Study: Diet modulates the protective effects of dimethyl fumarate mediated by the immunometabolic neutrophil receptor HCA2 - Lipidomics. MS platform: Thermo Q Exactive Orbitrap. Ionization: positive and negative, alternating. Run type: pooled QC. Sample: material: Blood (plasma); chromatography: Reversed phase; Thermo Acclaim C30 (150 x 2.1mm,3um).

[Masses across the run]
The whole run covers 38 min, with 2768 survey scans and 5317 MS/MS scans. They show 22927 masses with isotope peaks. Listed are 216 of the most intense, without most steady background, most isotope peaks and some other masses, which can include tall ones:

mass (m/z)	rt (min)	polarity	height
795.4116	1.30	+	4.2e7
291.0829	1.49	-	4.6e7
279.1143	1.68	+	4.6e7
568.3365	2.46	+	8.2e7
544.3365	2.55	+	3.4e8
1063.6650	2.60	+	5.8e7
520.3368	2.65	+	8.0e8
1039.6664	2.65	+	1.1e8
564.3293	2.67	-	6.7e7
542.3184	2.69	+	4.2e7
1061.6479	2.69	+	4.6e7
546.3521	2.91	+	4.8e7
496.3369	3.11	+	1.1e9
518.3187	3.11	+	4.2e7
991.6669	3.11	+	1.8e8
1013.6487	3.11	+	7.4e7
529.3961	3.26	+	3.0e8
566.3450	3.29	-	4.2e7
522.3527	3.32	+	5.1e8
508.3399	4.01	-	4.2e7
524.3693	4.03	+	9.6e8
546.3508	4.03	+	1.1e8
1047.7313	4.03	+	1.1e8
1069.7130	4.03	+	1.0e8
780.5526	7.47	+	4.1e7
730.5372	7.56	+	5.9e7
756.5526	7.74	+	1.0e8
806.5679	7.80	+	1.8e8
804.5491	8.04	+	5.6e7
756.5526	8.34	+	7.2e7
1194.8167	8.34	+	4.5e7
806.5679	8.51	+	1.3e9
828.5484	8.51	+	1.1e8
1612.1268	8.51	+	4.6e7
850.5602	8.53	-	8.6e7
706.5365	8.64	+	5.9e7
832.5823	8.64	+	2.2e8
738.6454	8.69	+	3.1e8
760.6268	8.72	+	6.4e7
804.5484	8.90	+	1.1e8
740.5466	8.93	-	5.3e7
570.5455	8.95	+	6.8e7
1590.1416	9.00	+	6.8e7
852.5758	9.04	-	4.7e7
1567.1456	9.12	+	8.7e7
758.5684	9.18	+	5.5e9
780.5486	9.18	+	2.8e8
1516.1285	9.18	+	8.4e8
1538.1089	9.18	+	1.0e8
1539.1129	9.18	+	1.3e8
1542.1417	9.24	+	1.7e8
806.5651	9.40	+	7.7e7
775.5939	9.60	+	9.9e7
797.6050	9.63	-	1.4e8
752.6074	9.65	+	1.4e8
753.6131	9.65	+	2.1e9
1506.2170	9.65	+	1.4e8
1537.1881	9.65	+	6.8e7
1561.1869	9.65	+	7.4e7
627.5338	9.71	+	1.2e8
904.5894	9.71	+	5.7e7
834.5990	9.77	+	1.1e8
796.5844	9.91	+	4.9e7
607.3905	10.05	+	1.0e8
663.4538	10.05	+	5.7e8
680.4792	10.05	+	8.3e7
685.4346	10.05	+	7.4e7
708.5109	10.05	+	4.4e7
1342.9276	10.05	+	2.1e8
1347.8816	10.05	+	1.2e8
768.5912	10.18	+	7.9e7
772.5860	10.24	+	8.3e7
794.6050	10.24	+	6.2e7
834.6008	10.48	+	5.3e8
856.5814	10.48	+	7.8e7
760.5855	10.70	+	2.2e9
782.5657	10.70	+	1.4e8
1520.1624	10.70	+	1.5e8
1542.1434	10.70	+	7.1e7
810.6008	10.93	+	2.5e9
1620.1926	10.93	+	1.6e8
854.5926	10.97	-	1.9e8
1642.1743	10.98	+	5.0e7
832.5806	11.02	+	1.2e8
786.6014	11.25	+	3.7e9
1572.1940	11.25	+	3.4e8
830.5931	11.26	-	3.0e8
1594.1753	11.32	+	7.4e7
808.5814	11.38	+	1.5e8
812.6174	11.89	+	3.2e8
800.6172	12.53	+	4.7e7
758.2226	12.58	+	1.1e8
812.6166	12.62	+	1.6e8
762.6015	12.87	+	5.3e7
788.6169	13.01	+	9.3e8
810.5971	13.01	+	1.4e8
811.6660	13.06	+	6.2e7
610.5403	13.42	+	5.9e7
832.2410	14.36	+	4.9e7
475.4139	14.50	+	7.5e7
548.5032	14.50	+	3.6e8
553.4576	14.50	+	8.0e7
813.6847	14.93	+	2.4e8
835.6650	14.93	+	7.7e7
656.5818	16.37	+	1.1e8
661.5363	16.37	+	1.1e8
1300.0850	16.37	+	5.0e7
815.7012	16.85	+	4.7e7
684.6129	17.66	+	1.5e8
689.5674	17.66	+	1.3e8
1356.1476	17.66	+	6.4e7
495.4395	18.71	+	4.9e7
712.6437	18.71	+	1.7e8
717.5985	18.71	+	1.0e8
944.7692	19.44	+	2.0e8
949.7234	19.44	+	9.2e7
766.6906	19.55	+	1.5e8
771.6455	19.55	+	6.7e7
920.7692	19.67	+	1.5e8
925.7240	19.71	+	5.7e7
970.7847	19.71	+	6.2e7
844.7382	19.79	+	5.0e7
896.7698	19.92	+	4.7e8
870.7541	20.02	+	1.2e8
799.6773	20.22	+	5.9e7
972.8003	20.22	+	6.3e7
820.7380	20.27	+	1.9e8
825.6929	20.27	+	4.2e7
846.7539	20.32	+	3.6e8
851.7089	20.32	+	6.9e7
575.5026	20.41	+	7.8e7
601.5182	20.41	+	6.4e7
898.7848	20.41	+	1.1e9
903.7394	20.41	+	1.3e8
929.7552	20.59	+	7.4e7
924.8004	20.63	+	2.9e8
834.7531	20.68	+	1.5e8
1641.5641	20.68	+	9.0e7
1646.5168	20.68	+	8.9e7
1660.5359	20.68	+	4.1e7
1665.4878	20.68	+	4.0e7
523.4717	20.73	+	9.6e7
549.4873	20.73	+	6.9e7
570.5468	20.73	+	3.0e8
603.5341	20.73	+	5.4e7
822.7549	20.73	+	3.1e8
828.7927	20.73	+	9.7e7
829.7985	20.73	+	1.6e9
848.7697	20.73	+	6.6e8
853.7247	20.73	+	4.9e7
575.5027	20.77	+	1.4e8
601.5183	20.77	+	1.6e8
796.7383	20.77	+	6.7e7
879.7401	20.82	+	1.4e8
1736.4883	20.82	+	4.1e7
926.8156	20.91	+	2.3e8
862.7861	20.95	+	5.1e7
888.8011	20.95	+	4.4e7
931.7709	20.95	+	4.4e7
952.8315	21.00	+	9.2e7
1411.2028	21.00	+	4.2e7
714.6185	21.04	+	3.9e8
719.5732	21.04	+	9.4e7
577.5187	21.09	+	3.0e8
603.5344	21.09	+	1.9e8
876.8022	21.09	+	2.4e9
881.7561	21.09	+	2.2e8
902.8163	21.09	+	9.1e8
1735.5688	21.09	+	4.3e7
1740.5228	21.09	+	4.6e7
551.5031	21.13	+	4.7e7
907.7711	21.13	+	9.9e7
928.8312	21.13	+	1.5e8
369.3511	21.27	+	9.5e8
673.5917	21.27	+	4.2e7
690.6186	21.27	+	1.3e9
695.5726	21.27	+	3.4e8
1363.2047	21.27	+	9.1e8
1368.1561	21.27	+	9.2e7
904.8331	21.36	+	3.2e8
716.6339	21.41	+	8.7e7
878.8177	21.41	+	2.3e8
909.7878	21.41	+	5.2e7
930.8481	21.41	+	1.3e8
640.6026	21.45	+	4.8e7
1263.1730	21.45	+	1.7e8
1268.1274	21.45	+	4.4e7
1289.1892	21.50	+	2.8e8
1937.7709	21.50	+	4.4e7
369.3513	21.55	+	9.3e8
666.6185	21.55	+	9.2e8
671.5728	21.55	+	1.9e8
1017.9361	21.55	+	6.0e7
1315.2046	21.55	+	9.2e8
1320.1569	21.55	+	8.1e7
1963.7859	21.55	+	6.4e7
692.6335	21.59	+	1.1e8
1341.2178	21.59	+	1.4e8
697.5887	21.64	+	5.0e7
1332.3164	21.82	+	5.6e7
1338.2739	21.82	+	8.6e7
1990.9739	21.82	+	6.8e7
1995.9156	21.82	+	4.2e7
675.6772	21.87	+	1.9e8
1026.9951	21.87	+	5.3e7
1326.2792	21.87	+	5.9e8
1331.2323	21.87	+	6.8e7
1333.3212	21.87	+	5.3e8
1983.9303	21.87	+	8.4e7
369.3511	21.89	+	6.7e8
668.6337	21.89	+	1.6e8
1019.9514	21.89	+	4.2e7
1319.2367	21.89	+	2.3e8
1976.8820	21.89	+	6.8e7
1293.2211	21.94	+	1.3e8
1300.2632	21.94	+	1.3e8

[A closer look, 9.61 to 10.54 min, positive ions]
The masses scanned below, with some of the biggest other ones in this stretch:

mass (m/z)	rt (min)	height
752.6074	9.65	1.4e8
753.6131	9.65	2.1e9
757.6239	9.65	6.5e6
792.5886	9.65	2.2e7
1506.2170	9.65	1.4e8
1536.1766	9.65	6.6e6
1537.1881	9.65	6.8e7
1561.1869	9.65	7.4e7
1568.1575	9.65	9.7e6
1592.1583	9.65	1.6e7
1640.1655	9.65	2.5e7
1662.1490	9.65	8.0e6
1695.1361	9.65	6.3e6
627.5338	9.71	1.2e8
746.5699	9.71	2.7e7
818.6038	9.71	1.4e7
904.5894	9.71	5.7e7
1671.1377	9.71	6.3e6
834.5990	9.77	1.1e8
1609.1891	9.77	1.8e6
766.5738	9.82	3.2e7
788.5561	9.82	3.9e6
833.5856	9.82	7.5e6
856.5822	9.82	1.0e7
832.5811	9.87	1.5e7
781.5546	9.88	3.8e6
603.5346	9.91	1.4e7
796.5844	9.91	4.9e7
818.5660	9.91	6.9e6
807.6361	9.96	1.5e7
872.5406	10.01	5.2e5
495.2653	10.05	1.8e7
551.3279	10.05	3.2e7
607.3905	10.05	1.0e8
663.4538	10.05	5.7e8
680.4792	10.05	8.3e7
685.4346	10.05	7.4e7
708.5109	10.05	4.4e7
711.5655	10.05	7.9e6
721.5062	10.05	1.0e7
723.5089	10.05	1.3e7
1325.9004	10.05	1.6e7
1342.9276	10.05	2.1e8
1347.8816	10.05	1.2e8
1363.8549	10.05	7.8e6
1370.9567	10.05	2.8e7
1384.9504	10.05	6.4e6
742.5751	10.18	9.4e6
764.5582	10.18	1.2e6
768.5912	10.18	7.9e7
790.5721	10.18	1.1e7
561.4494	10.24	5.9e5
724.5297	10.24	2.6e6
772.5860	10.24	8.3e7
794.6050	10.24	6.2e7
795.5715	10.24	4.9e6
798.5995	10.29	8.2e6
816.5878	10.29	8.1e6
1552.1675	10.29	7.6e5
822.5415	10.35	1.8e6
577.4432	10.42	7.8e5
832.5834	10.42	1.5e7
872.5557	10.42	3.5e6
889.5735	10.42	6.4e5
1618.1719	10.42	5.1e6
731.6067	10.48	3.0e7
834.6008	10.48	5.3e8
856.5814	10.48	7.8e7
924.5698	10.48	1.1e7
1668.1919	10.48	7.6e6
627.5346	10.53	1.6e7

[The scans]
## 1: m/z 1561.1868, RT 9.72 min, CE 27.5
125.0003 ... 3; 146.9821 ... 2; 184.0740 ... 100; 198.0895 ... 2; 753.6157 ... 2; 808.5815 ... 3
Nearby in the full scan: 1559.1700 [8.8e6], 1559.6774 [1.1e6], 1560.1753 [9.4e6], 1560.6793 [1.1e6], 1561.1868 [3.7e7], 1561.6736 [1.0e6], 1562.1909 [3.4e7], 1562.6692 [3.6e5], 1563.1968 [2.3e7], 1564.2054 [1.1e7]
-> Ion formula probably C86H168N3O16P2+.
Fragment ions: 184.0740: C5H15NO4P+

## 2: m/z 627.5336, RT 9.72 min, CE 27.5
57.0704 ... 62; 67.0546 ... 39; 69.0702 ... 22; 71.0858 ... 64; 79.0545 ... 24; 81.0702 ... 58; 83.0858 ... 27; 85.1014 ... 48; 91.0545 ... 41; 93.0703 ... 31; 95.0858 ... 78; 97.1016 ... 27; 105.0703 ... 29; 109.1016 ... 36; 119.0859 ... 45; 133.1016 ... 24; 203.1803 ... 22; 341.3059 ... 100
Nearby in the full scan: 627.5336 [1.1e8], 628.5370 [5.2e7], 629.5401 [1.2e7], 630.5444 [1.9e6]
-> Ion formula probably C41H71O4+.
Fragment ions: 341.3059: C21H41O3+; 203.1803: C15H23+; 133.1016: C10H13+; 119.0859: C9H11+; 109.1016: C8H13+; 105.0703: C8H9+; 97.1016: C7H13+; 95.0858: C7H11+; 93.0703: C7H9+; 91.0545: C7H7+; 85.1014: C6H13+; 83.0858: C6H11+; 81.0702: C6H9+; 79.0545: C6H7+; 71.0858: C5H11+; 69.0702: C5H9+; 67.0546: C5H7+; 57.0704: C4H9+

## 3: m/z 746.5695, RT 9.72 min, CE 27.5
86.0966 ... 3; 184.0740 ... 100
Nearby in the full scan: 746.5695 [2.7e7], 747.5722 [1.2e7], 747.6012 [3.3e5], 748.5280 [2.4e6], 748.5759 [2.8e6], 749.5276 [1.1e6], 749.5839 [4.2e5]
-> Ion C41H81NO8P+, likely [M+H]+ of C41H80NO8P; structure open. Likely class: Glycerophospholipids.
Fragment ions: 184.0740: C5H15NO4P+

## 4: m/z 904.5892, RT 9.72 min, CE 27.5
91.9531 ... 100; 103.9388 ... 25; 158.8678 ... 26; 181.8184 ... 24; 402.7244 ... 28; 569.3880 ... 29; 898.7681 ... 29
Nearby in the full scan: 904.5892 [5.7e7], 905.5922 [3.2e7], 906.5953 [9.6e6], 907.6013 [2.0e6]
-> Ion formula probably C47H87NO13P+. Some main peaks are unassigned, so the spectrum may be mixed.

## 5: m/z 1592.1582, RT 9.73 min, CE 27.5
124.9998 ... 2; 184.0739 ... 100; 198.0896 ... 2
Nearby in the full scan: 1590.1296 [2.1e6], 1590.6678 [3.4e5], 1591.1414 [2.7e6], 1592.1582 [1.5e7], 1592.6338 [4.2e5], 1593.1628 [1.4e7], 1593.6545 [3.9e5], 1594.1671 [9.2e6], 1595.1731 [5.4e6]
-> Ion formula probably C90H165N2O16P2+.
Fragment ions: 184.0739: C5H15NO4P+

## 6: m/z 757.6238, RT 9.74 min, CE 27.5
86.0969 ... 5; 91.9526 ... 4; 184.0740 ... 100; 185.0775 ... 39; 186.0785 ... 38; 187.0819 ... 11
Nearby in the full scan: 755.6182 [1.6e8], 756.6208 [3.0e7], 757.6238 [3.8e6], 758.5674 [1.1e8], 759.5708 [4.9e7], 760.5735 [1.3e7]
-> SM 38:2;O2, C43H85N2O6P, [M+H]+; sphingomyelin by its class-specific fragments.
Fragment ions: 186.0785: C11H10N2O+•; 184.0740: C5H15NO4P+; 86.0969: C5H12N+

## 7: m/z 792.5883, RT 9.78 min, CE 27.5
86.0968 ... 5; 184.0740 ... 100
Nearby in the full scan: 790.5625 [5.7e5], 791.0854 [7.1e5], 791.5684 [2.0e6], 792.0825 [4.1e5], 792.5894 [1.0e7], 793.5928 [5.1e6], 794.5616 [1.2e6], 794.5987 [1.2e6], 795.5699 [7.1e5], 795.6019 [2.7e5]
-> Likely the lipid PC O-38:6 (C46H82NO7P, [M+H]+).
Fragment ions: 184.0740: C5H15NO4P+; 86.0968: C5H12N+

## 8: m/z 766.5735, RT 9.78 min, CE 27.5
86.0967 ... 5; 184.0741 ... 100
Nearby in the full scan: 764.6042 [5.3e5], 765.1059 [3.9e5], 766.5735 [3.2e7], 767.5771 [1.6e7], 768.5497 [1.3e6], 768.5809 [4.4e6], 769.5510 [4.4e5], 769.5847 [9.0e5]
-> Ion formula C44H81NO7P+; adduct and structure open. Likely class: Glycerophospholipids.
Fragment ions: 184.0741: C5H15NO4P+; 86.0967: C5H12N+

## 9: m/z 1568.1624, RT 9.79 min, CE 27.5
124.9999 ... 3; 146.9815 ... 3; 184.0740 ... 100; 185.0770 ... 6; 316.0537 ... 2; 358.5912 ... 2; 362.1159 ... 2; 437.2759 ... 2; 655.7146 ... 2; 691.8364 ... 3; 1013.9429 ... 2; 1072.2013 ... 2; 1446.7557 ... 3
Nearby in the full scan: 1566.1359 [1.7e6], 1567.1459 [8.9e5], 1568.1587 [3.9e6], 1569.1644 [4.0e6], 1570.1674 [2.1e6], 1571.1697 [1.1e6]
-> Likely the lipid PC 36:3 (C44H82NO8P, [2M+H]+). Another ion of the same compound would help confirm this.
Fragment ions: 184.0740: C5H15NO4P+

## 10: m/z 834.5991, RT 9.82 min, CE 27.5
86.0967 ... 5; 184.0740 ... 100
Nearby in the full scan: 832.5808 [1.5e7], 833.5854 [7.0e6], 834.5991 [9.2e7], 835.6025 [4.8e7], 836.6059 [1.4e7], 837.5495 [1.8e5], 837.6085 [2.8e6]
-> Level 3: PC 40:6 | C48H84NO8P | [M+H]+.
Fragment ions: 184.0740: C5H15NO4P+; 86.0967: C5H12N+

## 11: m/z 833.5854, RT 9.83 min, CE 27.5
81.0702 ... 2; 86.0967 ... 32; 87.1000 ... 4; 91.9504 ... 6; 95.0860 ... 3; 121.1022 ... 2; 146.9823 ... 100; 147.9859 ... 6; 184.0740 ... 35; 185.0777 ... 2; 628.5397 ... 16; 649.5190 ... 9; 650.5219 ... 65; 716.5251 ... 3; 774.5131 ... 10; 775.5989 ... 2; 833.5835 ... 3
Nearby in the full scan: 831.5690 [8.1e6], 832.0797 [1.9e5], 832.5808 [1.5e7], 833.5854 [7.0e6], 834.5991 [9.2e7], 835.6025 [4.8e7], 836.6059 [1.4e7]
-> Likely the lipid PC 38:4 (C46H84NO8P, [M+Na]+). The selected precursor is its M+1 isotope peak.

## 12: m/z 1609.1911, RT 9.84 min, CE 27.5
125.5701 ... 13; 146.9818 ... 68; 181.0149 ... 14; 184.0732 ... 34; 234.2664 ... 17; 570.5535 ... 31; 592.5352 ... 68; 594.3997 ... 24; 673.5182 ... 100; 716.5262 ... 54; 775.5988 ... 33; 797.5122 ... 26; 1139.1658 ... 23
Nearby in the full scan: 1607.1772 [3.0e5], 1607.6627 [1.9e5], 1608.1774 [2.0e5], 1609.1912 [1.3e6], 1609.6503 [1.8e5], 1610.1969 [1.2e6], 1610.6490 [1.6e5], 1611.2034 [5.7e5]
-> Ion formula probably C90H168N3O16P2+. Another ion of the same compound would help confirm this. Some main peaks are unassigned, so the spectrum may be mixed.

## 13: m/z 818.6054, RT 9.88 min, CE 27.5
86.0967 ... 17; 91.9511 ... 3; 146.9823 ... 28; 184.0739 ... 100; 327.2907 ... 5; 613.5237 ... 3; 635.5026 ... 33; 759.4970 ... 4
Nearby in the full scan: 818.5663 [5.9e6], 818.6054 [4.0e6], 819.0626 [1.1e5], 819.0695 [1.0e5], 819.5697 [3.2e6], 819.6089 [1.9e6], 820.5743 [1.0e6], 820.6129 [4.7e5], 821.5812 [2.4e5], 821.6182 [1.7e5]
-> Ion C48H85NO7P+, likely [M+H]+ of C48H84NO7P; structure open. Likely class: Glycerophospholipids. The spectrum may be mixed.
Fragment ions: 327.2907: C20H39O3+; 184.0739: C5H15NO4P+; 86.0967: C5H12N+

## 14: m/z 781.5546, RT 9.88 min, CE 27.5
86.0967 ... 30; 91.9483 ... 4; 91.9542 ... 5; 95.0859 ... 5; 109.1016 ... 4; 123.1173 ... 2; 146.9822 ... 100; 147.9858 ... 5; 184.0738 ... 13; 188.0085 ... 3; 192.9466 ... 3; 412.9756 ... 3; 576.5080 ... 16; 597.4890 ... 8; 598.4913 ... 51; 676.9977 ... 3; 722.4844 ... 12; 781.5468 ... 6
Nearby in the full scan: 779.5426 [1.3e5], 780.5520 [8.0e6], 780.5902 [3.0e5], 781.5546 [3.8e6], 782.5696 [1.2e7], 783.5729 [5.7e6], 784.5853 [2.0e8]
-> [M+Na]+ of PC 34:2, C42H80NO8P. The selected precursor is its M+1 isotope peak.

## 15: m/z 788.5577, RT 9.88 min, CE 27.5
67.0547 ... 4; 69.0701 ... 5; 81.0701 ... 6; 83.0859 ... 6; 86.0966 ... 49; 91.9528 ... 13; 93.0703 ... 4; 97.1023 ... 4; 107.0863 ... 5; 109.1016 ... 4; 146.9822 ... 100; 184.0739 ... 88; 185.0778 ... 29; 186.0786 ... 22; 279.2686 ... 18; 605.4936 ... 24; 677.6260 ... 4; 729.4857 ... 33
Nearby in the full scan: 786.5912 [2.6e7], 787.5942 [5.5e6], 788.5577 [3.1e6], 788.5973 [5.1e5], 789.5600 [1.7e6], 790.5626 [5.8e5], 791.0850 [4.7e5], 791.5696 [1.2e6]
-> Ion C44H80NNaO7P+, likely [M+Na]+ of C44H80NO7P; structure open. Likely class: Glycerophospholipids.
Fragment ions: 729.4857: C41H71NaO7P+ (C3H9N lost); 146.9822: C2H5NaO4P+; 107.0863: C8H11+; 97.1023: C7H13+; 93.0703: C7H9+; 86.0966: C5H12N+; 83.0859: C6H11+; 81.0701: C6H9+; 69.0701: C5H9+; 67.0547: C5H7+

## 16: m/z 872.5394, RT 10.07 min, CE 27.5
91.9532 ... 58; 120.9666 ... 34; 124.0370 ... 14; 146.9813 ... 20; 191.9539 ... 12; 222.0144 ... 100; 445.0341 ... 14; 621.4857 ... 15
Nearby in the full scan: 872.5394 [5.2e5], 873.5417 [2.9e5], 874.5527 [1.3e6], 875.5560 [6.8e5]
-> Ion formula probably C47H80NNaO10P+. Another ion of the same compound would help confirm this.
Fragment ions: 222.0144: C4H10NNaO6P+; 146.9813: C2H5NaO4P+; 124.0370: C4H7NNaO2+

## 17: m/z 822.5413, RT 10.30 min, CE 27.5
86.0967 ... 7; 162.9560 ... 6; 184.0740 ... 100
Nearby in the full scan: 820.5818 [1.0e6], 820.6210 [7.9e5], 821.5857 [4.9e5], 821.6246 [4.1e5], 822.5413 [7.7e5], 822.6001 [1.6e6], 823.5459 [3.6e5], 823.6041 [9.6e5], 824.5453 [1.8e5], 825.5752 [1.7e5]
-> Likely the lipid PC 36:3 (C44H82NO8P, [M+K]+). Another ion of the same compound would help confirm this. The spectrum may be mixed.
Fragment ions: 162.9560: C2H5KO4P+; 86.0967: C5H12N+

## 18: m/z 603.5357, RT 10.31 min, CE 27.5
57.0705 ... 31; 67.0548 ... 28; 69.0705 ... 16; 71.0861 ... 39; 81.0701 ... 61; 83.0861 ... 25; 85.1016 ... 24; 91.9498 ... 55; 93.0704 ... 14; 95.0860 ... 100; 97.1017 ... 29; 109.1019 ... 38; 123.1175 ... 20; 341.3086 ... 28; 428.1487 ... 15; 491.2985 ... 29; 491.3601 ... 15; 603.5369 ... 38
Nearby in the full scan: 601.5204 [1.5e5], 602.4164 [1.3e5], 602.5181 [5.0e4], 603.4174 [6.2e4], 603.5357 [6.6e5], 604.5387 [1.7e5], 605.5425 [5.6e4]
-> Ion C39H71O4+, likely [M+H-H2O]+ of C39H72O5; structure open.
Fragment ions: 603.5369: precursor; 341.3086: C21H41O3+; 123.1175: C9H15+; 109.1019: C8H13+; 97.1017: C7H13+; 95.0860: C7H11+; 93.0704: C7H9+; 85.1016: C6H13+; 83.0861: C6H11+; 81.0701: C6H9+; 71.0861: C5H11+; 69.0705: C5H9+; 67.0548: C5H7+; 57.0705: C4H9+

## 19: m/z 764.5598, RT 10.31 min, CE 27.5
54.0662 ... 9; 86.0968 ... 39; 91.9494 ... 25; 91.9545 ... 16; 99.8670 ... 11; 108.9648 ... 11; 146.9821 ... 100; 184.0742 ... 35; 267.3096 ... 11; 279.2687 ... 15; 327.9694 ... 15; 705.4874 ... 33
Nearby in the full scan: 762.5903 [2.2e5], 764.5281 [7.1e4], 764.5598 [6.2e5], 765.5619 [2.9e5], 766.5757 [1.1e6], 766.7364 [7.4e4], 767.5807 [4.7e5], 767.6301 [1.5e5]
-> Ion C42H80NNaO7P+, likely [M+Na]+ of C42H80NO7P; structure open. Likely class: Glycerophospholipids. A better scan would help confirm this.
Fragment ions: 705.4874: C39H71NaO7P+ (C3H9N lost); 146.9821: C2H5NaO4P+; 86.0968: C5H12N+

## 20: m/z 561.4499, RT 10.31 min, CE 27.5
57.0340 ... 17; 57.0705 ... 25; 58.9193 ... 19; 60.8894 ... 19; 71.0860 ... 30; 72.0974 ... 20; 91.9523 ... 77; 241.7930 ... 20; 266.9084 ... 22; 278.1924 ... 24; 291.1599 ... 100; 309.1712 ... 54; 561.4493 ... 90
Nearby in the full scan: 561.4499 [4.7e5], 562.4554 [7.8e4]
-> Unknown.

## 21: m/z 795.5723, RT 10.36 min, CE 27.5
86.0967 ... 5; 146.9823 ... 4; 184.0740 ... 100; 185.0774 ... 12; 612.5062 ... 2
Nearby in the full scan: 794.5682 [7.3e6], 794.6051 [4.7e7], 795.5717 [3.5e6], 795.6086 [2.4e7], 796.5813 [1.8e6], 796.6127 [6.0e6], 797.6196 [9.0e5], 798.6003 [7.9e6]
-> Ion formula probably C45H81NO8P+. The spectrum may be mixed.

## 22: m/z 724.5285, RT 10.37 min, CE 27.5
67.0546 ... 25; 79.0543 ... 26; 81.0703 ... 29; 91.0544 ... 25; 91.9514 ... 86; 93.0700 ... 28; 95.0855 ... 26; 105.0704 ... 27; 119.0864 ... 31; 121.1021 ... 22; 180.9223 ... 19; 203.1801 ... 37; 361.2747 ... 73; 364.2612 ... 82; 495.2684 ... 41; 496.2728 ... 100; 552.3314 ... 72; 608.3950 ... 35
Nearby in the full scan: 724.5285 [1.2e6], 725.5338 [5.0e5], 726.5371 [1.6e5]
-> Ion formula C41H75NO7P+; adduct and structure open. Likely class: Glycerophospholipids.
Fragment ions: 364.2612: C18H39NO4P+; 361.2747: C23H37O3+; 203.1801: C15H23+; 121.1021: C9H13+; 119.0864: C9H11+; 105.0704: C8H9+; 95.0855: C7H11+; 93.0700: C7H9+; 91.0544: C7H7+; 81.0703: C6H9+; 79.0543: C6H7+; 67.0546: C5H7+

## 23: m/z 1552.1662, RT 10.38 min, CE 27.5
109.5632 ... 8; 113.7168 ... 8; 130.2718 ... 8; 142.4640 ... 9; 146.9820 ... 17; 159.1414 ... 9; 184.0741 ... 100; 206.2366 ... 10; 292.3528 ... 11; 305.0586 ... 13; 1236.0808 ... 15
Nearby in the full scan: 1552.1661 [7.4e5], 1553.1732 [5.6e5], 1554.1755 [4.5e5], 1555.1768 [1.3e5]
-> [M+H]+ of C83H164N4O17P2; a weak lead is CCCCCCCCCCCCCC(=O)NC(COCCC(CCCCCCC)OC(=O)CCCCCCCCCCC)COP(=O)(O)OCCNC(=O)NCCOP(=O)(O)OCC(COCCC(CCCCCCC)OC(=O)CCCCCCCCCCC)NC(=O)CCCCCCCCCCCCC or something close to it.
Fragment ions: 184.0741: C5H15NO4P+

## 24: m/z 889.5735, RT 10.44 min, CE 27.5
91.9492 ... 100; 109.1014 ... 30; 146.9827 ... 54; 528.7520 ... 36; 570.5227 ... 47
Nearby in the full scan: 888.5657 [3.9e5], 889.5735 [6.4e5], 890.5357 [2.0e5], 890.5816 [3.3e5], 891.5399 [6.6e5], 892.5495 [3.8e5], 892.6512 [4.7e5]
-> Ion formula probably C47H86O13P+. Another ion of the same compound would help confirm this. Some main peaks are unassigned, so the spectrum may be mixed.

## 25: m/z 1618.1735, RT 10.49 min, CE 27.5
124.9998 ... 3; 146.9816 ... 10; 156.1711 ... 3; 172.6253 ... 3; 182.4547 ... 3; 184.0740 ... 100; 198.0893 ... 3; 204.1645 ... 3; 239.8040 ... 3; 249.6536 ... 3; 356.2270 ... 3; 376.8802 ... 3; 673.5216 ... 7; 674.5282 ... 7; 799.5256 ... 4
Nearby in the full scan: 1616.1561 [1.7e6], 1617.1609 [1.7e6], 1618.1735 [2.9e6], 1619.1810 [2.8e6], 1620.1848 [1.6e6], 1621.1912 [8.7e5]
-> Ion formula probably C90H168N2NaO16P2+.

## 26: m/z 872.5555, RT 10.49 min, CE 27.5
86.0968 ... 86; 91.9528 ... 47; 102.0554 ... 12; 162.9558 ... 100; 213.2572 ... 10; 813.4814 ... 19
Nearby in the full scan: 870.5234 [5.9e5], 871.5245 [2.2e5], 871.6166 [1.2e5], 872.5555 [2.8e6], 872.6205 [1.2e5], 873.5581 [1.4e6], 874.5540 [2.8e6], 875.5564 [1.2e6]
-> A weak lead: PC 40:6, C48H84NO8P, [M+K]+. Another ion of the same compound would help confirm this.
Fragment ions: 813.4814: C45H75KO8P+ (C3H9N lost); 213.2572: C15H33+; 162.9558: C2H5KO4P+; 102.0554: C4H8NO2+; 86.0968: C5H12N+

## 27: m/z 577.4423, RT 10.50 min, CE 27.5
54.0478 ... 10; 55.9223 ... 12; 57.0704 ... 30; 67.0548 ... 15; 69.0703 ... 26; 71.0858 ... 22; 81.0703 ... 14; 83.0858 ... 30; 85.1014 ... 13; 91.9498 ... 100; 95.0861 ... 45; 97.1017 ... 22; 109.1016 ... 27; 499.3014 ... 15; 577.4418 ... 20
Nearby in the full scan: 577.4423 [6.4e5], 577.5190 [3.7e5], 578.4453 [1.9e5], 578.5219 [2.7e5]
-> Ion formula C33H62NaO6+; adduct and structure open. Likely class: Glycerolipids. Another ion of the same compound would help confirm this.
Fragment ions: 577.4418: precursor; 109.1016: C8H13+; 97.1017: C7H13+; 95.0861: C7H11+; 85.1014: C6H13+; 83.0858: C6H11+; 81.0703: C6H9+; 71.0858: C5H11+; 69.0703: C5H9+; 67.0548: C5H7+; 57.0704: C4H9+

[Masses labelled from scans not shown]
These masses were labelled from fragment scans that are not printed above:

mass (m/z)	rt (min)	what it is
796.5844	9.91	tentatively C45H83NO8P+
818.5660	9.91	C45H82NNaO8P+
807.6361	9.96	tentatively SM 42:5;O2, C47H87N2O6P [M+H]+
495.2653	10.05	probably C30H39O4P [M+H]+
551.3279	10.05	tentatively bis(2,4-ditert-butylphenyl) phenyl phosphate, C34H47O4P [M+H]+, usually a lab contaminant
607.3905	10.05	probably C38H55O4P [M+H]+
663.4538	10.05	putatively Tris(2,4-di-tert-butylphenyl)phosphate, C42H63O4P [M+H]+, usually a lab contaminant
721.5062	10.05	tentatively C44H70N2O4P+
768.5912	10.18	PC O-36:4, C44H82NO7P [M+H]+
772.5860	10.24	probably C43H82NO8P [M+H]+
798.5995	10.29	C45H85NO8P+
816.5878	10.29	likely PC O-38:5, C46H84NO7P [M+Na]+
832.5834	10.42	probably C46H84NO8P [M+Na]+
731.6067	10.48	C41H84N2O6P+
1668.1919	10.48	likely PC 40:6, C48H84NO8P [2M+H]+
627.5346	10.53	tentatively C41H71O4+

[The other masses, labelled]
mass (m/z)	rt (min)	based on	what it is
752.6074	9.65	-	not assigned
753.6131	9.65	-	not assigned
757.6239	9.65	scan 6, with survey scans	probably an isotope peak of 753.6131, and not the ion that its scan alone suggests
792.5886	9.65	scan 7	likely PC O-38:6, C46H82NO7P [M+H]+
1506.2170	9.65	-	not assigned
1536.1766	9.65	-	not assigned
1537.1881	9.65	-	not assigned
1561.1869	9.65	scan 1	tentatively C86H168N3O16P2+
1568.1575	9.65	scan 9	likely PC 36:3, C44H82NO8P [2M+H]+
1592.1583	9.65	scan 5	tentatively C90H165N2O16P2+
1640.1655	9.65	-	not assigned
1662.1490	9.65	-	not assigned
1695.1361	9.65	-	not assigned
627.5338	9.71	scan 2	tentatively C41H71O4+
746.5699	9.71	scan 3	probably C41H80NO8P [M+H]+
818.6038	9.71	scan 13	probably C48H84NO7P [M+H]+ (the spectrum may be mixed)
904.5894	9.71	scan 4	tentatively C47H87NO13P+ (the spectrum may be mixed)
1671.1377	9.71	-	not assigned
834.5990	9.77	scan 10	PC 40:6, C48H84NO8P [M+H]+
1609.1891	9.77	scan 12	tentatively C90H168N3O16P2+ (the spectrum may be mixed)
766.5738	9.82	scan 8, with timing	probably [M+H]+ of the molecule that gives 788.5561 (C44H80NO7P)
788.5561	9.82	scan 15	probably C44H80NO7P [M+Na]+
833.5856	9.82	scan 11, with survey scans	probably an isotope peak of 832.5811
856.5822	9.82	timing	probably [M+Na]+ of the molecule that gives 834.5990 (PC 40:6)
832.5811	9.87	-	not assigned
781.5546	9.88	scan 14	perhaps an isotope peak of C42H80NNaO8P+
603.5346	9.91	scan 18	probably C39H72O5 [M+H-H2O]+
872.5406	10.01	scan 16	tentatively C47H80NNaO10P+
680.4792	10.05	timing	probably [M+NH4]+ of the molecule that gives 663.4538 (putatively Tris(2,4-di-tert-butylphenyl)phosphate), usually a lab contaminant
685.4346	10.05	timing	probably [M+Na]+ of the molecule that gives 663.4538 (putatively Tris(2,4-di-tert-butylphenyl)phosphate), usually a lab contaminant
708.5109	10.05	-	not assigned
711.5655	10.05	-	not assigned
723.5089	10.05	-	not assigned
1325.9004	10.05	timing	probably [2M+H]+ of the molecule that gives 663.4538 (putatively Tris(2,4-di-tert-butylphenyl)phosphate), usually a lab contaminant
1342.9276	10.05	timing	probably [2M+NH4]+ of the molecule that gives 663.4538 (putatively Tris(2,4-di-tert-butylphenyl)phosphate), usually a lab contaminant
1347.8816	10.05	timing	probably [2M+Na]+ of the molecule that gives 663.4538 (putatively Tris(2,4-di-tert-butylphenyl)phosphate), usually a lab contaminant
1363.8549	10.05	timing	probably [2M+K]+ of the molecule that gives 663.4538 (putatively Tris(2,4-di-tert-butylphenyl)phosphate), usually a lab contaminant
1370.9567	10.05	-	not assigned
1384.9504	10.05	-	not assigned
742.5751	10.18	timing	probably [M+H]+ of the molecule that gives 764.5582 (C42H80NO7P)
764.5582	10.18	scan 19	probably C42H80NO7P [M+Na]+
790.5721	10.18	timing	probably [M+Na]+ of the molecule that gives 768.5912 (PC O-36:4)
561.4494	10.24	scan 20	not assigned
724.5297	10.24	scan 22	C41H75NO7P+
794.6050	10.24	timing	probably [M+H]+ of the molecule that gives 816.5878 (likely PC O-38:5)
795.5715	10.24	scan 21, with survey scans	probably an isotope peak of 794.5684
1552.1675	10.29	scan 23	tentatively CCCCCCCCCCCCCC(=O)NC(COCCC(CCCCCCC)OC(=O)CCCCCCCCCCC)COP(=O)(O)OCCNC(=O)NCCOP(=O)(O)OCC(COCCC(CCCCCCC)OC(=O)CCCCCCCCCCC)NC(=O)CCCCCCCCCCCCC or an isomer, C83H164N4O17P2 [M+H]+
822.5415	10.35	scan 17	likely PC 36:3, C44H82NO8P [M+K]+ (the spectrum may be mixed)
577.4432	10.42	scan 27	probably C33H62NaO6+
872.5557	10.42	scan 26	tentatively PC 40:6, C48H84NO8P [M+K]+
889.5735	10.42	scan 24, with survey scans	probably an isotope peak of 888.5677, and not the ion that its scan alone suggests
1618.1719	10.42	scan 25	tentatively C90H168N2NaO16P2+
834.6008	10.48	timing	probably [M+H]+ of the molecule that gives 1668.1919 (likely PC 40:6)
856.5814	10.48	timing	probably [M+Na]+ of the molecule that gives 872.5557 (tentatively PC 40:6)
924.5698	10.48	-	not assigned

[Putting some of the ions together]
- At 9.77 min, 2 masses probably come from one molecule, PC 40:6 (C48H84NO8P): 834.5990 [M+H]+ and 856.5822 [M+Na]+.
- At 9.82 min, 2 masses probably come from one molecule, C44H80NO7P: 788.5561 [M+Na]+ and 766.5738 [M+H]+.
- At 10.05 min, 7 masses probably come from one molecule, putatively Tris(2,4-di-tert-butylphenyl)phosphate (C42H63O4P), usually a lab contaminant: 663.4538 [M+H]+, 685.4346 [M+Na]+, 680.4792 [M+NH4]+, 1325.9004 [2M+H]+, 1347.8816 [2M+Na]+, 1342.9276 [2M+NH4]+ and 1363.8549 [2M+K]+.
- At 10.18 min, 2 masses probably come from one molecule, PC O-36:4 (C44H82NO7P): 768.5912 [M+H]+ and 790.5721 [M+Na]+.
- At 10.18 min, 2 masses probably come from one molecule, C42H80NO7P: 764.5582 [M+Na]+ and 742.5751 [M+H]+.
- At 10.29 min, 2 masses probably come from one molecule, likely PC O-38:5 (C46H84NO7P): 816.5878 [M+Na]+ and 794.6050 [M+H]+.
- At 10.42 min, 2 masses probably come from one molecule, tentatively PC 40:6 (C48H84NO8P): 872.5557 [M+K]+ and 856.5814 [M+Na]+.
- At 10.48 min, 2 masses probably come from one molecule, likely PC 40:6 (C48H84NO8P): 1668.1919 [2M+H]+ and 834.6008 [M+H]+.